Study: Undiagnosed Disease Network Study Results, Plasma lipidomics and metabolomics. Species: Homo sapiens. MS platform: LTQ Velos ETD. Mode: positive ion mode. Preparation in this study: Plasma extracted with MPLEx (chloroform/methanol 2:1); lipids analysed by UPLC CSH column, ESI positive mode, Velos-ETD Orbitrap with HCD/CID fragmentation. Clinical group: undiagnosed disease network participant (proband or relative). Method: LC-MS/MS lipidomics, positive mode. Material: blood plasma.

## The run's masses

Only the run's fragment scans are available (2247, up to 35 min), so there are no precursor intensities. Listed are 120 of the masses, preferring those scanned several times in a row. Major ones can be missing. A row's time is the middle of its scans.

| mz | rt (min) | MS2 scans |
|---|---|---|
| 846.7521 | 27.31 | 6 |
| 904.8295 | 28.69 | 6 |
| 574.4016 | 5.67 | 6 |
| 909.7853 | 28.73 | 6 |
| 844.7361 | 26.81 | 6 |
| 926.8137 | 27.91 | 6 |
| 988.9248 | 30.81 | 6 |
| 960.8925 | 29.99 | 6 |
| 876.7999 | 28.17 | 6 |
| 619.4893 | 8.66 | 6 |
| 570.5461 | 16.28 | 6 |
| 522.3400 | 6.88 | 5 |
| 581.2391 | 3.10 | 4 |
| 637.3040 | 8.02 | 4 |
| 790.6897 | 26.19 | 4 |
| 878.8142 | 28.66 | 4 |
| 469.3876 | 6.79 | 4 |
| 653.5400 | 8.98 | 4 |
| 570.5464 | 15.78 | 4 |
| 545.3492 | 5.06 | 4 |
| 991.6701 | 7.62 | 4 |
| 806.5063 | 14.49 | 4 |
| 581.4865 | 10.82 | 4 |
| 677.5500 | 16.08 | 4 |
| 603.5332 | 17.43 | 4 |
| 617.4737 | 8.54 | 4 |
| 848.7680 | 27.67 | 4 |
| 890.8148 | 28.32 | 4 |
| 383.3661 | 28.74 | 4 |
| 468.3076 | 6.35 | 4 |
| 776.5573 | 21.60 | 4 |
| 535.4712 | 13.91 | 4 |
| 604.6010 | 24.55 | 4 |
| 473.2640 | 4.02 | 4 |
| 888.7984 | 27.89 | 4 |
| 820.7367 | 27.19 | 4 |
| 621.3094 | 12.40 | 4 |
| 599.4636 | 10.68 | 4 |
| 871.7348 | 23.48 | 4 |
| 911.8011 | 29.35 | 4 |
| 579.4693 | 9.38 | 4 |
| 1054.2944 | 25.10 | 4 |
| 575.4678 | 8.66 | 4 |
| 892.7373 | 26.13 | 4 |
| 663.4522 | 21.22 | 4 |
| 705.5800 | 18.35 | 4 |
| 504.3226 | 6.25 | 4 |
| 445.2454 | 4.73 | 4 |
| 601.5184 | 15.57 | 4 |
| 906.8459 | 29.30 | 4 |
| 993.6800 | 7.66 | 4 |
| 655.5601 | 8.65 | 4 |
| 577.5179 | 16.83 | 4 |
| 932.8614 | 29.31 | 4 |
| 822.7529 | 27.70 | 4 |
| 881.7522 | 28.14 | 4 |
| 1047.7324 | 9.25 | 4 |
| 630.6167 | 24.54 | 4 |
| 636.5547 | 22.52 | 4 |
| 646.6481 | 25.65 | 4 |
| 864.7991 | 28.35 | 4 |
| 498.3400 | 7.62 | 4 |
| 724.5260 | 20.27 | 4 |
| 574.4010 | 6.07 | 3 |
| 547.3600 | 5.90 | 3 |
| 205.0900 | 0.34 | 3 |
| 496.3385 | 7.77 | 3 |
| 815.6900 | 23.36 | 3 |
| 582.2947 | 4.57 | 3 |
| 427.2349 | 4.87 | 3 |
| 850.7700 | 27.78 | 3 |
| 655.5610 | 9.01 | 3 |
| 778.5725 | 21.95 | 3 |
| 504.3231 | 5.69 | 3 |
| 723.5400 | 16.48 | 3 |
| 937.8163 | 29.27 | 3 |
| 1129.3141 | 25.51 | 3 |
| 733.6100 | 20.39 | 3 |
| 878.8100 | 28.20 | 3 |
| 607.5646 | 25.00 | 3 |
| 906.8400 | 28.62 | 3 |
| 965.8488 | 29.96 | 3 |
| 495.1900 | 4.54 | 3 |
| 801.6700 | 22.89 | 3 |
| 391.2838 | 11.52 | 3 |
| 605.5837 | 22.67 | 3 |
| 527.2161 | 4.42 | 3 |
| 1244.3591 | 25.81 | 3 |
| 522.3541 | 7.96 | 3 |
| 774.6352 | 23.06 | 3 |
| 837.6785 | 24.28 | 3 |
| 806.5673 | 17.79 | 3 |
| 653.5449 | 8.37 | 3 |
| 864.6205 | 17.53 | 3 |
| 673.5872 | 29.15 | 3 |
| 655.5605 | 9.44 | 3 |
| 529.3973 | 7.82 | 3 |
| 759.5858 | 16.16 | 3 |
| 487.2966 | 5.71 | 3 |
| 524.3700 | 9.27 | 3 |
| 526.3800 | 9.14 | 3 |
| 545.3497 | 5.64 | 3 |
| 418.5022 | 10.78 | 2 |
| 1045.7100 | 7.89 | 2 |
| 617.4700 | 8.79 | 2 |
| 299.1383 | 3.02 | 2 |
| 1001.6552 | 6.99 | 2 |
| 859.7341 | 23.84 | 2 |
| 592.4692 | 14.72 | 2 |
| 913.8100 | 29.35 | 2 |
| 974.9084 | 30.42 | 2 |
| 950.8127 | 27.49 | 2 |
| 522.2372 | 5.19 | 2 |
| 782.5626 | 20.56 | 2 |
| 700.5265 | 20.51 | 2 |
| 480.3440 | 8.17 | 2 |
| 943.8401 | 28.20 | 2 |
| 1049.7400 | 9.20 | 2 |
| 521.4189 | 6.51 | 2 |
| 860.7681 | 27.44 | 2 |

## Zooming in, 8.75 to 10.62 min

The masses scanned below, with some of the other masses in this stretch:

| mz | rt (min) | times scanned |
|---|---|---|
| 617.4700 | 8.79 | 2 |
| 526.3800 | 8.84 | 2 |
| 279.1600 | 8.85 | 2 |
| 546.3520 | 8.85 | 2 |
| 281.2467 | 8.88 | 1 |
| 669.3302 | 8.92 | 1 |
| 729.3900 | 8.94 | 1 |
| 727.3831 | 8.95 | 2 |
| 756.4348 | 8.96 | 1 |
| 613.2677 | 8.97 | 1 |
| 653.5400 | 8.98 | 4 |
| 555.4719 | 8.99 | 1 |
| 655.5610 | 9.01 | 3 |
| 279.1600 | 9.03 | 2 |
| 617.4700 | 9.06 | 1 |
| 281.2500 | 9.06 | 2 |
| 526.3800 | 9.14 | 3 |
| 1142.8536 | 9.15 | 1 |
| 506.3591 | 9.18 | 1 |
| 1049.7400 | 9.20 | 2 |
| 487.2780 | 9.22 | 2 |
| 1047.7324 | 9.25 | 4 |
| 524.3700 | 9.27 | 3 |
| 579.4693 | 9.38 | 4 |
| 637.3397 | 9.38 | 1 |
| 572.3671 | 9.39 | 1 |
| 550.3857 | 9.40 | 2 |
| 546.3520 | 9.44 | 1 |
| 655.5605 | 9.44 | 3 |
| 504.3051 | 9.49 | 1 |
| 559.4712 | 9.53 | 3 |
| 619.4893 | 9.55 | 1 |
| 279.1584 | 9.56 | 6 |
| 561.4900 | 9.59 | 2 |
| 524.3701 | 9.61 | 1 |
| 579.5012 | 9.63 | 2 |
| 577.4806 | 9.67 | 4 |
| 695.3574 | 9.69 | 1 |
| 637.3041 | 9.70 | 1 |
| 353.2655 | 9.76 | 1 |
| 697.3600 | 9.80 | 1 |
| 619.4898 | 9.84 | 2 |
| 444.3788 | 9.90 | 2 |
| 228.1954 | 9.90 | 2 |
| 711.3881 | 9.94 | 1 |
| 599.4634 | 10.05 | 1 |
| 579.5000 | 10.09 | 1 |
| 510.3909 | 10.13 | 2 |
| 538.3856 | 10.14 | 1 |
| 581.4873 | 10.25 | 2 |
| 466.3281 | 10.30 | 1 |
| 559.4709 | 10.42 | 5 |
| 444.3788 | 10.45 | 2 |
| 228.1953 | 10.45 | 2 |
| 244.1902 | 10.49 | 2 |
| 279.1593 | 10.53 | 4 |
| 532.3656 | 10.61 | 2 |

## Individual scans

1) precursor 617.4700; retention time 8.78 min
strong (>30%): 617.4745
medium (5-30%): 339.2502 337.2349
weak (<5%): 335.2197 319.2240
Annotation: Tentative composition C36H66NaO6+.
Peaks: 335.2197 C18H32NaO4+; 337.2349 C18H34NaO4+; 339.2502 C18H36NaO4+; 617.4745 precursor

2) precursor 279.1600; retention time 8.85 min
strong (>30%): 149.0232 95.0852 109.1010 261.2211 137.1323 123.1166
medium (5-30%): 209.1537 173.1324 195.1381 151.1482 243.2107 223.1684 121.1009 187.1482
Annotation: Small ions: 173.1324 C13H17+, 151.1482 C11H19+, 137.1323 C10H17+, 123.1166 C9H15+, 121.1009 C9H13+, 109.1010 C8H13+, 95.0852 C7H11+. No formula scored well. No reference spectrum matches.

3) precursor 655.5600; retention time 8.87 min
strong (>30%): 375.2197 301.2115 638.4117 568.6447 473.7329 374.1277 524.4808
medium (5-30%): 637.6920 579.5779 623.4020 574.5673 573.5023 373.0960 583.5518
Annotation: Tentative composition C38H75N2O6+. A better scan would help confirm this.

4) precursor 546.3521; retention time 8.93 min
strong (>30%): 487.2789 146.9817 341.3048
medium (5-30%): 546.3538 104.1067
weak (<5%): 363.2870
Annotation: Likely the lipid LPC 18:0 (C26H54NO7P, [M+Na]+).
Peaks: 104.1067 C5H14NO+; 146.9817 C2H5NaO4P+; 341.3048 C21H41O3+; 487.2789 C23H45NaO7P+ loss of C3H9N; 546.3538 precursor

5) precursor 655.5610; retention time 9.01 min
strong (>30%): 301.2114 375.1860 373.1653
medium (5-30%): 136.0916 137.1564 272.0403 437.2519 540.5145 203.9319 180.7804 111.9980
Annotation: Tentative composition C38H75N2O6+. A better scan would help confirm this.

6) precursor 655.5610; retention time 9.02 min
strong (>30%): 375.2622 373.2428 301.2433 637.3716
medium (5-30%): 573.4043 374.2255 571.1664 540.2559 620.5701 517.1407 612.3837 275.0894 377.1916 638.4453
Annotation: Tentative composition C38H75N2O6+. A better scan would help confirm this.

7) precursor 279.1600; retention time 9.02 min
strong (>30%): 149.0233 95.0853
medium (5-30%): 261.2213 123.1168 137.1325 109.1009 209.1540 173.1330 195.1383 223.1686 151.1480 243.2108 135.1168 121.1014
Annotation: C16H23O4+; most likely C16H22O4 as [M+H]+. No structure assigned. Class: Benzene and substituted derivatives.
Peaks: 95.0853 C7H11+; 109.1009 C8H13+; 121.1014 C9H13+; 123.1168 C9H15+; 135.1168 C10H15+; 137.1325 C10H17+; 149.0233 C8H5O3+; 151.1480 C11H19+; 173.1330 C13H17+; 195.1383 C12H19O2+ loss of C4H4O2; 209.1540 C13H21O2+ loss of C3H2O2; 223.1686 C14H23O2+ loss of C2O2

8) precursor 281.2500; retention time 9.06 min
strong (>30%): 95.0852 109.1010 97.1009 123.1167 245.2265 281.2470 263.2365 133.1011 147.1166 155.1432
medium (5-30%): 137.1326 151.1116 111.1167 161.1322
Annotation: No formula scored well. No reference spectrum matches.

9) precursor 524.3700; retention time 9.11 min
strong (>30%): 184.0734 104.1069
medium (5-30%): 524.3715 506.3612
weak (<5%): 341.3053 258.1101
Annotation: Fragments are those of a lysophosphatidylcholine. Mass fits LPC 18:0, C26H54NO7P, as [M+H]+.
Peaks: 104.1069 C5H14NO+; 184.0734 C5H15NO4P+; 506.3612 C26H53NO6P+ loss of H2O; 524.3715 precursor

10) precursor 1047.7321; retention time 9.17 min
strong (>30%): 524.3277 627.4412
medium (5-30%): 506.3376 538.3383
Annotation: Comes out with scan 9, and the two masses fit one molecule, C26H54NO7P, as [M+H]+ there and [2M+H]+ here. The ion is then C52H109N2O14P2+.

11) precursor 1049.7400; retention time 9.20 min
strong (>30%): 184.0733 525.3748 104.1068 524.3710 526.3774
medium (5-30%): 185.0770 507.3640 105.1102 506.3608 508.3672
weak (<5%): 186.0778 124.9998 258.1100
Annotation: Tentative composition C52H109N2O14P2+. What was isolated is the M+2 isotope of that ion.

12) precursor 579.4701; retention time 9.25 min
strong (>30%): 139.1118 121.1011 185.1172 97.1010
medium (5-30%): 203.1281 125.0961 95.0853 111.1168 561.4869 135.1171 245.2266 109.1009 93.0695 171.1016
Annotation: Small ions: 171.1016 C9H15O3+, 139.1118 C9H15O+, 135.1171 C10H15+, 125.0961 C8H13O+, 121.1011 C9H13+, 111.1168 C8H15+, 109.1009 C8H13+, 97.1010 C7H13+, 95.0853 C7H11+, 93.0695 C7H9+. Candidate ion formulas, none certain: C34H63N2O5+, score 0.26. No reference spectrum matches.

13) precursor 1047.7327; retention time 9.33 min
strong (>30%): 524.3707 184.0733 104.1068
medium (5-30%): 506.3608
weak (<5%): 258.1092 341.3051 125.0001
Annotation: This mass peaks at the same time as that of scan 9, and the two masses fit one molecule, C26H54NO7P, as [M+H]+ there and [2M+H]+ here. The ion is then C52H109N2O14P2+.
Peaks: 104.1068 C5H14NO+; 184.0733 C5H15NO4P+

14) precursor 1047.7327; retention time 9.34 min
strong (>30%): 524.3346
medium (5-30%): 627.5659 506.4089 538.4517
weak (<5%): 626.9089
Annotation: This mass peaks at the same time as that of scan 9, and together they fit one molecule, C26H54NO7P, as [M+H]+ there and [2M+H]+ here. That would make the ion C52H109N2O14P2+.

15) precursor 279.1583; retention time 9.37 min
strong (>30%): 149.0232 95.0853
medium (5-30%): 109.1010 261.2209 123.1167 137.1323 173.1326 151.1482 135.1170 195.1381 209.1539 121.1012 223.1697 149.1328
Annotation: C16H23O4+; most likely C16H22O4 as [M+H]+. No structure assigned. Class: Benzene and substituted derivatives.
Peaks: 95.0853 C7H11+; 109.1010 C8H13+; 121.1012 C9H13+; 123.1167 C9H15+; 135.1170 C10H15+; 137.1323 C10H17+; 149.0232 C8H5O3+; 149.1328 C11H17+; 151.1482 C11H19+; 173.1326 C13H17+; 195.1381 C12H19O2+ loss of C4H4O2; 209.1539 C13H21O2+ loss of C3H2O2; 223.1697 C14H23O2+ loss of C2O2

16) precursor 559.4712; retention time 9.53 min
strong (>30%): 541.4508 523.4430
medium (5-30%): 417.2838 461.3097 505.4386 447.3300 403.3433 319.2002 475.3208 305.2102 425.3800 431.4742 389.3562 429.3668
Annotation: Tentative composition C36H63O4+. A better scan would help confirm this.

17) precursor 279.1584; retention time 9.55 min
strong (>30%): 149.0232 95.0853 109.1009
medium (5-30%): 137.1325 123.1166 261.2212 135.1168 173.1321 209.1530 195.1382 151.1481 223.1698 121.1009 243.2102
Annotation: C16H23O4+; most likely C16H22O4 as [M+H]+. No structure assigned. Class: Benzene and substituted derivatives.
Peaks: 95.0853 C7H11+; 109.1009 C8H13+; 121.1009 C9H13+; 123.1166 C9H15+; 135.1168 C10H15+; 137.1325 C10H17+; 149.0232 C8H5O3+; 151.1481 C11H19+; 173.1321 C13H17+; 195.1382 C12H19O2+ loss of C4H4O2; 209.1530 C13H21O2+ loss of C3H2O2; 223.1698 C14H23O2+ loss of C2O2

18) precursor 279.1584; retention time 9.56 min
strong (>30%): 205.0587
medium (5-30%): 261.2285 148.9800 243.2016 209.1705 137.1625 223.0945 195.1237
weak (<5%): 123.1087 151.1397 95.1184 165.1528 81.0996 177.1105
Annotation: The ion is C16H23O4+. A better scan would help confirm this. Some main peaks are unassigned, so the spectrum may be mixed.

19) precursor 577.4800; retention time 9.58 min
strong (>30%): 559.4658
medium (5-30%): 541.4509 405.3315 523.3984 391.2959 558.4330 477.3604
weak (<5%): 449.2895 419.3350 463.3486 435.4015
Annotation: The ion is C36H65O5+. A better scan would help confirm this.

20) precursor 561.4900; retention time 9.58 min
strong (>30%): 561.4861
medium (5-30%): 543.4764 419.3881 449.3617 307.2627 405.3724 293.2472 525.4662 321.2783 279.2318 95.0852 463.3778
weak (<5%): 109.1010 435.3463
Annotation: Small ions: 109.1010 C8H13+, 95.0852 C7H11+. No formula scored well. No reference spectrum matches.

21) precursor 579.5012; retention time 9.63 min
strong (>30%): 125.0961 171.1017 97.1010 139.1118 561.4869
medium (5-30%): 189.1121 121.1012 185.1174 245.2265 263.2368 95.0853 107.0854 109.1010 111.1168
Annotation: Small ions: 171.1017 C9H15O3+, 139.1118 C9H15O+, 125.0961 C8H13O+, 121.1012 C9H13+, 111.1168 C8H15+, 109.1010 C8H13+, 107.0854 C8H11+, 97.1010 C7H13+, 95.0853 C7H11+. No formula scored well. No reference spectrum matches.

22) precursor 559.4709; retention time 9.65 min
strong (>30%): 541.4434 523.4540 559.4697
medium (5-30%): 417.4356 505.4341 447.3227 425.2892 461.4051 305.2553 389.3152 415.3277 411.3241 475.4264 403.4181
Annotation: The ion is C36H63O4+. A better scan would help confirm this.

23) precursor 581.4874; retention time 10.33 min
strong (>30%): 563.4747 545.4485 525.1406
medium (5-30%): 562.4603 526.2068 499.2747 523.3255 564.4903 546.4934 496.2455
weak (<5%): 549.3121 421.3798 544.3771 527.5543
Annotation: Tentative composition C34H65N2O5+.

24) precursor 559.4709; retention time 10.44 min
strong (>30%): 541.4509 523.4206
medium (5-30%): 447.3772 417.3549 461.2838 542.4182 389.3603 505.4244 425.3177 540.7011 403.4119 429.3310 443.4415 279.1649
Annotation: The ion is C36H63O4+. A better scan would help confirm this. Some main peaks are unassigned, so the spectrum may be mixed.

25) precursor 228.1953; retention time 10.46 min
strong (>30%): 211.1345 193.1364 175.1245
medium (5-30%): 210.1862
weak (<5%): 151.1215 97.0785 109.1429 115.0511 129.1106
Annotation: Tentative composition C13H26NO2+. A better scan would help confirm this. Some main peaks are unassigned, so the spectrum may be mixed.

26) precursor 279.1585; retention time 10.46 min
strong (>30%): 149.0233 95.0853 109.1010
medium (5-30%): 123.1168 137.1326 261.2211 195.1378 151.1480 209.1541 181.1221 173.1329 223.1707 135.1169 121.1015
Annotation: C16H23O4+; most likely C16H22O4 as [M+H]+. No structure assigned. Class: Benzene and substituted derivatives.
Peaks: 95.0853 C7H11+; 109.1010 C8H13+; 121.1015 C9H13+; 123.1168 C9H15+; 135.1169 C10H15+; 137.1326 C10H17+; 149.0233 C8H5O3+; 151.1480 C11H19+; 173.1329 C13H17+; 181.1221 C11H17O2+ loss of C5H6O2; 195.1378 C12H19O2+ loss of C4H4O2; 209.1541 C13H21O2+ loss of C3H2O2

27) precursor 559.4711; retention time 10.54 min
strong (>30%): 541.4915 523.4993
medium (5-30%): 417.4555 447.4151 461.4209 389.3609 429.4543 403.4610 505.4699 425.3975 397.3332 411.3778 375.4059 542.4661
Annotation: The ion is C36H63O4+. A better scan would help confirm this. Some main peaks are unassigned, so the spectrum may be mixed.

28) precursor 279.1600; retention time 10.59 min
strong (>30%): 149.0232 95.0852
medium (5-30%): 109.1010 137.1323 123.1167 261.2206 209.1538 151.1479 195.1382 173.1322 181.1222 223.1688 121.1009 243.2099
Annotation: C16H23O4+; most likely C16H22O4 as [M+H]+. No structure assigned. Class: Benzene and substituted derivatives.
Peaks: 95.0852 C7H11+; 109.1010 C8H13+; 121.1009 C9H13+; 123.1167 C9H15+; 137.1323 C10H17+; 149.0232 C8H5O3+; 151.1479 C11H19+; 173.1322 C13H17+; 181.1222 C11H17O2+ loss of C5H6O2; 195.1382 C12H19O2+ loss of C4H4O2; 209.1538 C13H21O2+ loss of C3H2O2; 223.1688 C14H23O2+ loss of C2O2

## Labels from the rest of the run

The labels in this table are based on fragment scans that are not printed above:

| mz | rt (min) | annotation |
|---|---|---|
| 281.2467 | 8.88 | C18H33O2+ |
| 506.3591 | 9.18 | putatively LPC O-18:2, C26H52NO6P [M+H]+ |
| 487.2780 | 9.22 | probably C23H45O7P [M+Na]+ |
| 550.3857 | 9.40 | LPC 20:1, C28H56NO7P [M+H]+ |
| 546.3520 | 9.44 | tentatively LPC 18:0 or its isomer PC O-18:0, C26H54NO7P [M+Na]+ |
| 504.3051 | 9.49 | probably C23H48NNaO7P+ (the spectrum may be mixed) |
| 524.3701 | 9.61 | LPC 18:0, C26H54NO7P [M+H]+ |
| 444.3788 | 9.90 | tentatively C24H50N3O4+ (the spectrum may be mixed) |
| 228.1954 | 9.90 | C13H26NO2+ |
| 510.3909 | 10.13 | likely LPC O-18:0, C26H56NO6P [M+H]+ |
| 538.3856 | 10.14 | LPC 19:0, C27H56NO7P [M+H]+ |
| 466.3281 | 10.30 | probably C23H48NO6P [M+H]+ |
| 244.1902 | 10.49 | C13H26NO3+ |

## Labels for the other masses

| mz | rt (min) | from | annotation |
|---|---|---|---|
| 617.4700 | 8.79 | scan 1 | tentatively C36H66NaO6+ |
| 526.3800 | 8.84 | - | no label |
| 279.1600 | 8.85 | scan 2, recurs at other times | no label (perhaps background, or a peak's tail) |
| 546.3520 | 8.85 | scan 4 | likely LPC 18:0, C26H54NO7P [M+Na]+ |
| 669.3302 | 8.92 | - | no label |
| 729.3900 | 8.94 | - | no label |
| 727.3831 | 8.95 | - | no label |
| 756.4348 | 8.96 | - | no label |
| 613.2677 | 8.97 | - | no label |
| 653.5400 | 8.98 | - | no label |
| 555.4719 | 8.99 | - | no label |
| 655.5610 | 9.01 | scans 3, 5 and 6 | tentatively C38H75N2O6+ |
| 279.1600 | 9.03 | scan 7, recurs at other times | probably C16H22O4 [M+H]+ (perhaps background, or a peak's tail) |
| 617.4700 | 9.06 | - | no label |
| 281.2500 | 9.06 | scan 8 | no label |
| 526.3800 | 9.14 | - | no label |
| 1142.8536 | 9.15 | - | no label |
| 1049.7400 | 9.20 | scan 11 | perhaps an isotope peak of C52H109N2O14P2+ |
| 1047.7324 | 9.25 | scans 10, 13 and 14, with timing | probably [2M+H]+ of the molecule that gives 524.3700 (LPC 18:0) |
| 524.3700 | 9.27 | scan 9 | LPC 18:0, C26H54NO7P [M+H]+ |
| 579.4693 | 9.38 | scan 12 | no label |
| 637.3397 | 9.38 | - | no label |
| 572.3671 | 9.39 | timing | probably [M+Na]+ of the molecule that gives 550.3857 (LPC 20:1) |
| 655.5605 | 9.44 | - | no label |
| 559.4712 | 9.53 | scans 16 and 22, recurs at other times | tentatively C36H63O4+ (perhaps background, or a peak's tail) |
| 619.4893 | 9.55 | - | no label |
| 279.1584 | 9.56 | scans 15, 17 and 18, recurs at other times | probably C16H22O4 [M+H]+ (perhaps background, or a peak's tail) |
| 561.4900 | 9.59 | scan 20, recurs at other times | no label (perhaps background, or a peak's tail) |
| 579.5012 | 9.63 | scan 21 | no label |
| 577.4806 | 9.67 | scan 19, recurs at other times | probably C36H65O5+ (perhaps background, or a peak's tail) |
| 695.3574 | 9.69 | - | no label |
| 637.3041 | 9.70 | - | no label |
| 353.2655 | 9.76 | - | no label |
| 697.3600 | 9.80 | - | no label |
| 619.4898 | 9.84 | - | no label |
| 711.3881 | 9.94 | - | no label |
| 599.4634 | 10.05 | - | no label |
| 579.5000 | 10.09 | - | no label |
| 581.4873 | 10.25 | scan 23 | tentatively C34H65N2O5+ |
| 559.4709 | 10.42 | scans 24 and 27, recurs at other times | probably C36H63O4+ (the spectrum may be mixed) (perhaps background, or a peak's tail) |
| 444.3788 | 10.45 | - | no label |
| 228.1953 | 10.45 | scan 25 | tentatively C13H26NO2+ (the spectrum may be mixed) |
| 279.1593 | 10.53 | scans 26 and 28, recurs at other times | probably C16H22O4 [M+H]+ (perhaps background, or a peak's tail) |
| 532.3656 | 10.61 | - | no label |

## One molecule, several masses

- At 9.27 min, 2 masses probably come from one molecule, LPC 18:0 (C26H54NO7P): 524.3700 [M+H]+ and 1047.7324 [2M+H]+.
- At 9.40 min, 2 masses probably come from one molecule, LPC 20:1 (C28H56NO7P): 550.3857 [M+H]+ and 572.3671 [M+Na]+.